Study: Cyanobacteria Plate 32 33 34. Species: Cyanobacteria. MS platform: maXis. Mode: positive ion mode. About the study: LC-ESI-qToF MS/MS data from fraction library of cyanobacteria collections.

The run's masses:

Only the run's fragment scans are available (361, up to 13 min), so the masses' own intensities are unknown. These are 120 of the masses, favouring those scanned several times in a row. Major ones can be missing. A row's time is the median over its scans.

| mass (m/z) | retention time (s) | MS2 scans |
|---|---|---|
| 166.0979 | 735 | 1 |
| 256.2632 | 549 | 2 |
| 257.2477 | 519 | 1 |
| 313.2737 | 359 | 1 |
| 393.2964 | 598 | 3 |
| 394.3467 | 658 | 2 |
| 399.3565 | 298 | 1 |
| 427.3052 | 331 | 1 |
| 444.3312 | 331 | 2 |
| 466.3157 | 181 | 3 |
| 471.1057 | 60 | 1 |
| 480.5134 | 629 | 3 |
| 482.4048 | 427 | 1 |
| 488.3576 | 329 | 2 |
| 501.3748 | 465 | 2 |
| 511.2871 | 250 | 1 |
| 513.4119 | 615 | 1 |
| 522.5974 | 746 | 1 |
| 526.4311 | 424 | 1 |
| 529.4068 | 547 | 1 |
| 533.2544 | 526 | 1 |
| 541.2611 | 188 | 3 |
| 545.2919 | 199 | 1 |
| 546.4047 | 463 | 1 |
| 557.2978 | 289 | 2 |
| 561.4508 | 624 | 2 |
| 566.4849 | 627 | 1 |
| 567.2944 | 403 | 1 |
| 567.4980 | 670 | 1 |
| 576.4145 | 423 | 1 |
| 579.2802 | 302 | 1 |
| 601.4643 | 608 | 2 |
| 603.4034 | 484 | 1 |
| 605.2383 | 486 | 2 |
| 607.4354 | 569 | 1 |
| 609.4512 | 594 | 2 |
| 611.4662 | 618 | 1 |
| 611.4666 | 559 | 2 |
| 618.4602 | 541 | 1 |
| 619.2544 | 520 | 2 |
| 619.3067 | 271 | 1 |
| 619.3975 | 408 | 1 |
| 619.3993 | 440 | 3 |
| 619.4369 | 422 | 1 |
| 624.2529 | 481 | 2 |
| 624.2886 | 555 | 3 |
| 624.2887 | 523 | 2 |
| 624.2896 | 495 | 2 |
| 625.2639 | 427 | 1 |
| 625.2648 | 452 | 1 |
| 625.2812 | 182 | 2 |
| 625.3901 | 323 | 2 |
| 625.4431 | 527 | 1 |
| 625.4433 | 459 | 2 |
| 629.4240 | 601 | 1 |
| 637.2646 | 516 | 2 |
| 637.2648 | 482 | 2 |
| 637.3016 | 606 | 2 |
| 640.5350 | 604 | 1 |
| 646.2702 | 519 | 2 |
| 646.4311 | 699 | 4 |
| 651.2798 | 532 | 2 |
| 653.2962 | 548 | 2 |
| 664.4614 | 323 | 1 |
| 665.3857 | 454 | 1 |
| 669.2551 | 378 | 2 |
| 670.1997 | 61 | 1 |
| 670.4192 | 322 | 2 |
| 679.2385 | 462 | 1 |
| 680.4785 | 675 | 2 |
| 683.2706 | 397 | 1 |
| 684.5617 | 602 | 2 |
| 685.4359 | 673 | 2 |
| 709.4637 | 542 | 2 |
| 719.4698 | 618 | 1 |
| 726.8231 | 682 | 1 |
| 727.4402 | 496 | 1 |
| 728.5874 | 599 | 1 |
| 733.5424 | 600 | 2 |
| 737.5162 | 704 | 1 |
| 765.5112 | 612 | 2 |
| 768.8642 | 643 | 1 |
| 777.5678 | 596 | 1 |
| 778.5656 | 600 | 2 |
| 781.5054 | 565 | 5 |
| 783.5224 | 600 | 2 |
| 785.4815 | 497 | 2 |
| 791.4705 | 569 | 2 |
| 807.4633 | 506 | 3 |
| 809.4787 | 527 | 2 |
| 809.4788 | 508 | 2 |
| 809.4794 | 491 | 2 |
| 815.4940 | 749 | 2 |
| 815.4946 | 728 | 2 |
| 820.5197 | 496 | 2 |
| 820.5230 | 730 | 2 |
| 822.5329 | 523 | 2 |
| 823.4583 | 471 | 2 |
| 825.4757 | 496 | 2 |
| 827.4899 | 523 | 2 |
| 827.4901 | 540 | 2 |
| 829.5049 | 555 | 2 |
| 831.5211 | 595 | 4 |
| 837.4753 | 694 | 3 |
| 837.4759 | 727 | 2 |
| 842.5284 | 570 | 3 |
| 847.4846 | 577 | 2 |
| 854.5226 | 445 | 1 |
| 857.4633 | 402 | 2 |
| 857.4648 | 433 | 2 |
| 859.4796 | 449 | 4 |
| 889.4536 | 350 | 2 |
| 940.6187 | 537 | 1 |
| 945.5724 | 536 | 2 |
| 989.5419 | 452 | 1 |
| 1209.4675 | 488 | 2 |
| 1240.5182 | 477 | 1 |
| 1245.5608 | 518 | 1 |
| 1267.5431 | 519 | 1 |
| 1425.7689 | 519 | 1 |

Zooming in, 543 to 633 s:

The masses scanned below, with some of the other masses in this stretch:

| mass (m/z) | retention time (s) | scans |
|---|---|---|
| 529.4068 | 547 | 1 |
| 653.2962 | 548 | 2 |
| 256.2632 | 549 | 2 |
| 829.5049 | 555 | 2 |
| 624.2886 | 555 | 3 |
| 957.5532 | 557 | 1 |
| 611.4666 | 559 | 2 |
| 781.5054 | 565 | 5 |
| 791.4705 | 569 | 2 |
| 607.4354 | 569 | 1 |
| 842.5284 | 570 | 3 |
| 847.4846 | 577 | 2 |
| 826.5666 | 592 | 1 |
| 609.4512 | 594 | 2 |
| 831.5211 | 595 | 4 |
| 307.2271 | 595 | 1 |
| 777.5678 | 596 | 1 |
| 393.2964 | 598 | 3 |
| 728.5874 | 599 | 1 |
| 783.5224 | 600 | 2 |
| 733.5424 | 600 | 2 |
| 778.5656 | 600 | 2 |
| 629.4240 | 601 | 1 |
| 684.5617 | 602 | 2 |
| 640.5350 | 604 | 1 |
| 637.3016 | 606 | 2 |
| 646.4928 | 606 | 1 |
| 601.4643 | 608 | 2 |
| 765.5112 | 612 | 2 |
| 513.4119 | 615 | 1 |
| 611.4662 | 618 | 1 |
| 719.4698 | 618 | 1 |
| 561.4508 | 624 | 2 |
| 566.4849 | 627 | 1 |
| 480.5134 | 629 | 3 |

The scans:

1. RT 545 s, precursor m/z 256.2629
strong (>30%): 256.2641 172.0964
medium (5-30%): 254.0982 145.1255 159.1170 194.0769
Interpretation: Best ion formula, uncertain: C16H34NO+. This scan alone may not settle the call.

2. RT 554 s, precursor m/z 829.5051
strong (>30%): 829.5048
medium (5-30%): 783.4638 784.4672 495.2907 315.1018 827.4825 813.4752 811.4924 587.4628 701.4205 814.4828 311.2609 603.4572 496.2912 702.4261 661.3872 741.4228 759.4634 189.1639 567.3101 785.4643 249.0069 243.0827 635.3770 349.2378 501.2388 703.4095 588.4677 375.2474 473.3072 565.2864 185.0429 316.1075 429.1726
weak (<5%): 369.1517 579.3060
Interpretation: Neutral losses: H2O to 811.4924, C2H6O to 783.4638.

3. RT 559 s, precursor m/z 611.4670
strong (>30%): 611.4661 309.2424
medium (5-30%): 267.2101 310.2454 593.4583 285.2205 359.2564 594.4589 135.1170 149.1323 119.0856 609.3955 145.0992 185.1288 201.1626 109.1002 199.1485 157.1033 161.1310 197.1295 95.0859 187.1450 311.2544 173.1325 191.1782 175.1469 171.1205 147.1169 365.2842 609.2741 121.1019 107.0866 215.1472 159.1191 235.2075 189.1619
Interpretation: Best ion formula, uncertain: C39H63O5+.
Peaks:
  m/z 95.0859 C7H11+
  m/z 107.0866 C8H11+
  m/z 109.1002 C8H13+
  m/z 119.0856 C9H11+
  m/z 121.1019 C9H13+
  m/z 135.1170 C10H15+
  m/z 147.1169 C11H15+
  m/z 149.1323 C11H17+
  m/z 173.1325 C13H17+
  m/z 175.1469 C13H19+
  m/z 191.1782 C14H23+
  m/z 199.1485 C15H19+
  m/z 201.1626 C15H21+
  m/z 267.2101 C20H27+
  m/z 285.2205 C20H29O+
  m/z 309.2424 C19H33O3+
  m/z 359.2564 C23H35O3+
  m/z 365.2842 C26H37O+
  m/z 593.4583 C39H61O4+
  m/z 611.4661 C39H63O5+ precursor

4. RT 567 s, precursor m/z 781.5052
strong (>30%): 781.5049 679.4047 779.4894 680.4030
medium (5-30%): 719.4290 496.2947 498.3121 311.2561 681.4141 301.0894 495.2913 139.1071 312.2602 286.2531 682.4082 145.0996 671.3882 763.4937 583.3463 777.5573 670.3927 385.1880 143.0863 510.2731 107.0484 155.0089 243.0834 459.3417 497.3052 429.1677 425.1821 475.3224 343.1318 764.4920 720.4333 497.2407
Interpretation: Neutral losses: H2O to 763.4937. Small ions: 143.0863 C11H11+.

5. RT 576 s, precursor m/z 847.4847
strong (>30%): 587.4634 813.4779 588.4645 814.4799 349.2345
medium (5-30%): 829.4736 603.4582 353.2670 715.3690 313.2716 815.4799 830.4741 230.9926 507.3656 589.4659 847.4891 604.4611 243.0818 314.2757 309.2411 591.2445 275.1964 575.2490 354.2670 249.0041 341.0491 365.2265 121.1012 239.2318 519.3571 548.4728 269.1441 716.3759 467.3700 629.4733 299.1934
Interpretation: Neutral losses: H2O to 829.4736. Small ions: 121.1012 C9H13+.

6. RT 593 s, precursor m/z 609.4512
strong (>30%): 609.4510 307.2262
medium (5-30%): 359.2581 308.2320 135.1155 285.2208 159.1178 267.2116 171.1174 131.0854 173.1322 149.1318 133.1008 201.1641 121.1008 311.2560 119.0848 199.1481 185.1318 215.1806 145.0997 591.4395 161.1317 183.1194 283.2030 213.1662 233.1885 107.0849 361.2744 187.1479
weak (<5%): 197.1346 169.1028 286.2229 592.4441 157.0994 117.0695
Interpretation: Best ion formula, uncertain: C39H61O5+.
Peaks:
  m/z 107.0849 C8H11+
  m/z 117.0695 C9H9+
  m/z 119.0848 C9H11+
  m/z 121.1008 C9H13+
  m/z 131.0854 C10H11+
  m/z 133.1008 C10H13+
  m/z 149.1318 C11H17+
  m/z 159.1178 C12H15+
  m/z 161.1317 C12H17+
  m/z 171.1174 C13H15+
  m/z 173.1322 C13H17+
  m/z 185.1318 C14H17+
  m/z 187.1479 C14H19+
  m/z 199.1481 C15H19+
  m/z 201.1641 C15H21+
  m/z 215.1806 C16H23+
  m/z 233.1885 C16H25O+
  m/z 267.2116 C20H27+
  m/z 285.2208 C20H29O+
  m/z 307.2262 C19H31O3+
  m/z 311.2560 C19H35O3+
  m/z 359.2581 C23H35O3+
  m/z 361.2744 C23H37O3+
  m/z 591.4395 C39H59O4+
  m/z 609.4510 C39H61O5+ precursor

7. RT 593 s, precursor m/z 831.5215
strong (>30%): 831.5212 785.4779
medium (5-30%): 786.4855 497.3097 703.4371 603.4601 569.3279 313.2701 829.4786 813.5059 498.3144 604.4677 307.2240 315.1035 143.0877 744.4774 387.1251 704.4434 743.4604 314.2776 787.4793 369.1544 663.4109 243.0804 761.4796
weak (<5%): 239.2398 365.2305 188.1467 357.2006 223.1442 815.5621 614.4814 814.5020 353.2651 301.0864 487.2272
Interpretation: Neutral losses: H2O to 813.5059, C2H6O to 785.4779.

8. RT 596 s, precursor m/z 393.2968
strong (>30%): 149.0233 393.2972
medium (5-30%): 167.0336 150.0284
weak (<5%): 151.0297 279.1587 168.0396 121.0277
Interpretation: Likely formula C22H42O4 ([M+Na]+, ion C22H42NaO4+).

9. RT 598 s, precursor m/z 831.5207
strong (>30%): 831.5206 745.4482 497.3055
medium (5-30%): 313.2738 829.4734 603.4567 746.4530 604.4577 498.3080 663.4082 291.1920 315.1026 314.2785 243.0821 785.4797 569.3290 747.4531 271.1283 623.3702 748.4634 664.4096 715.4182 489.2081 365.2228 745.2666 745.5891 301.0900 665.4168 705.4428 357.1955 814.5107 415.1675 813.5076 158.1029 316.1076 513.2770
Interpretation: Neutral losses: H2O to 813.5076, C2H6O to 785.4797.

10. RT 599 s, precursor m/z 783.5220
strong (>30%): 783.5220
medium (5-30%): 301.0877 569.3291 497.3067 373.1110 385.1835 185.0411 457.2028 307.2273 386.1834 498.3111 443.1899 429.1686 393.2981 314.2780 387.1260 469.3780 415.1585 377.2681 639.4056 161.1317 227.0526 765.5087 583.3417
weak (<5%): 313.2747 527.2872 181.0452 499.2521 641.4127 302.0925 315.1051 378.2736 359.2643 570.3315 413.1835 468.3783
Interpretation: Neutral losses: H2O to 765.5087. Small ions: 161.1317 C12H17+.

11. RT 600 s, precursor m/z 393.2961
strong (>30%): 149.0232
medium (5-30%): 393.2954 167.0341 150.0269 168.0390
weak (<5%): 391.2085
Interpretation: Likely formula C22H42O4 ([M+Na]+, ion C22H42NaO4+).

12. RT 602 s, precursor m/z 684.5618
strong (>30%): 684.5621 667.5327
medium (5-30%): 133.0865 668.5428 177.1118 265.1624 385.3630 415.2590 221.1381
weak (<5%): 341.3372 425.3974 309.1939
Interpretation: Likely formula C36H74O10 ([M+NH4]+, ion C36H78NO10+). Likely class: Organooxygen compounds.
Peaks:
  m/z 309.1939 C17H27NO4+•
  m/z 667.5327 C36H75O10+
  m/z 684.5621 C36H78NO10+ precursor
Chance of each structure for C36H74O10 [M+NH4]+:
  50% CCCCCCCCCCCCCCCCCCOCCOCCOCCOCCOCCOCCOCCOCCOCCO
  50% something else

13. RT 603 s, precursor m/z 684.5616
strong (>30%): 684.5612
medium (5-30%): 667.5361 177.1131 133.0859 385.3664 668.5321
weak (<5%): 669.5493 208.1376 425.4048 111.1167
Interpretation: Composition C36H78NO10+; not identified further. Likely class: Organooxygen compounds. This scan alone may not settle the call.
Peaks:
  m/z 111.1167 C8H15+
  m/z 667.5361 C36H75O10+
  m/z 668.5321 C35H74NO10+
  m/z 684.5612 C36H78NO10+ precursor

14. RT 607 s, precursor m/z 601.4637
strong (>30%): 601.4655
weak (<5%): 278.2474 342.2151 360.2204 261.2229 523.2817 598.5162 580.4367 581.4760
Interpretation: Best ion formula, uncertain: C32H66NaO8+. Another ion of the same compound would help confirm this.

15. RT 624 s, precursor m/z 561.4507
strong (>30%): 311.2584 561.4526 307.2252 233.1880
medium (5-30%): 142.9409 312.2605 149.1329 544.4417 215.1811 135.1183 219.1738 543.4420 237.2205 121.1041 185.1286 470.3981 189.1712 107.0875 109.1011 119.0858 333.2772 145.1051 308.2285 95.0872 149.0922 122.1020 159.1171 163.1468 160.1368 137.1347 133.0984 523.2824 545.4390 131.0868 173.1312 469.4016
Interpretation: Best ion formula, uncertain: C35H61O5+.
Peaks:
  m/z 109.1011 C8H13+
  m/z 119.0858 C9H11+
  m/z 149.1329 C11H17+
  m/z 159.1171 C12H15+
  m/z 173.1312 C13H17+
  m/z 219.1738 C15H23O+
  m/z 237.2205 C16H29O+
  m/z 307.2252 C19H31O3+
  m/z 311.2584 C19H35O3+
  m/z 333.2772 C22H37O2+
  m/z 469.4016 C32H53O2+
  m/z 543.4420 C35H59O4+
  m/z 561.4526 C35H61O5+ precursor

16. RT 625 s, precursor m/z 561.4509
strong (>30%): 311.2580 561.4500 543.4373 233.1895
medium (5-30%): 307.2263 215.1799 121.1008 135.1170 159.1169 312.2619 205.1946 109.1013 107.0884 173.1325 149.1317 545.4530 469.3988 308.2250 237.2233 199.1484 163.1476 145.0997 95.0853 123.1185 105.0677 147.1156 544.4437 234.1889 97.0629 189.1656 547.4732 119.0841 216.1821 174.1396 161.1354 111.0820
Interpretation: Composition C35H61O5+; not identified further. Likely class: Glycerolipids.
Peaks:
  m/z 95.0853 C7H11+
  m/z 109.1013 C8H13+
  m/z 121.1008 C9H13+
  m/z 135.1170 C10H15+
  m/z 149.1317 C11H17+
  m/z 159.1169 C12H15+
  m/z 163.1476 C12H19+
  m/z 173.1325 C13H17+
  m/z 199.1484 C15H19+
  m/z 205.1946 C15H25+
  m/z 215.1799 C16H23+
  m/z 233.1895 C16H25O+
  m/z 307.2263 C19H31O3+
  m/z 311.2580 C19H35O3+
  m/z 543.4373 C35H59O4+
  m/z 561.4500 C35H61O5+ precursor

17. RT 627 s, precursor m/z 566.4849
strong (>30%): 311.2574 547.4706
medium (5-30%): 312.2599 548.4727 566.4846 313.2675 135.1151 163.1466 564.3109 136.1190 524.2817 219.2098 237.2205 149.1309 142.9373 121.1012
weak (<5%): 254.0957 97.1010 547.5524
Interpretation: Neutral losses: H2O to 548.4727. Small ions: 121.1012 C9H13+.

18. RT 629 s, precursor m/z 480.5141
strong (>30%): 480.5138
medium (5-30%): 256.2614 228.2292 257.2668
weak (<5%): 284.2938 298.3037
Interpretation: Composition C32H66NO+; not identified further. This scan alone may not settle the call.

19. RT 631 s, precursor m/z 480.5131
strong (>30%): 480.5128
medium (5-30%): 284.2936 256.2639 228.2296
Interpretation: Likely formula C32H65NO ([M+H]+, ion C32H66NO+).
Peaks:
  m/z 256.2639 C16H34NO+
  m/z 284.2936 C18H38NO+
  m/z 480.5128 C32H66NO+ precursor
Chance of each structure for C32H65NO [M+H]+:
  28% N-octadecyltetradecanamide, CCCCCCCCCCCCCCCCCCNC(=O)CCCCCCCCCCCCC
  24% N-hexadecylhexadecanamide, CCCCCCCCCCCCCCCCNC(=O)CCCCCCCCCCCCCCC
  7% N-tetradecyloctadecanamide, CCCCCCCCCCCCCCCCCC(=O)NCCCCCCCCCCCCCC
  41% something else

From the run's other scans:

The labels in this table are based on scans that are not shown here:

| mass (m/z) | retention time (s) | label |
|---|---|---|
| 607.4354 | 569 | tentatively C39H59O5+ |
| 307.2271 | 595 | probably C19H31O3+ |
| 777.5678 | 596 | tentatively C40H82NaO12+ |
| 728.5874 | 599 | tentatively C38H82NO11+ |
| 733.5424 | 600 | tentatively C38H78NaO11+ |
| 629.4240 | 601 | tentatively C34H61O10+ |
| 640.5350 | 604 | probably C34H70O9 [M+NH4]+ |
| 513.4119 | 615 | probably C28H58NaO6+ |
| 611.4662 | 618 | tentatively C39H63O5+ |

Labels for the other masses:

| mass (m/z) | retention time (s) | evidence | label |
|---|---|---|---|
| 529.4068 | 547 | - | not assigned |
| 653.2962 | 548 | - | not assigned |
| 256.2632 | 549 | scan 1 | tentatively C16H34NO+ |
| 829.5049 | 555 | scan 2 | not assigned |
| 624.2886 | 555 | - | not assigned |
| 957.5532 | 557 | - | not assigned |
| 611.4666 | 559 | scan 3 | tentatively C39H63O5+ |
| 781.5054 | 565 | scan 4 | not assigned |
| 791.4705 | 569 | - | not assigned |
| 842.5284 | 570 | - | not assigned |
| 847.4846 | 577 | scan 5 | not assigned |
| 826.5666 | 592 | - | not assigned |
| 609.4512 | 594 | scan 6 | tentatively C39H61O5+ |
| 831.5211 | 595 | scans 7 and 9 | not assigned |
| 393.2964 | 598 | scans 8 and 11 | probably C22H42O4 [M+Na]+ |
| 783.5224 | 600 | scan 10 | not assigned |
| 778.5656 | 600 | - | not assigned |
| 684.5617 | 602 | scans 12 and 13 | probably C36H74O10 [M+NH4]+ |
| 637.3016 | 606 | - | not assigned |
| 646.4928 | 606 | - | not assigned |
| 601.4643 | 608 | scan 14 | tentatively C32H66NaO8+ |
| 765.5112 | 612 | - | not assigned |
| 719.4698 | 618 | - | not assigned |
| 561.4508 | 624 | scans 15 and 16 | tentatively C35H61O5+ |
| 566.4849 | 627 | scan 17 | not assigned |
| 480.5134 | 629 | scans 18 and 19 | probably C32H65NO [M+H]+ |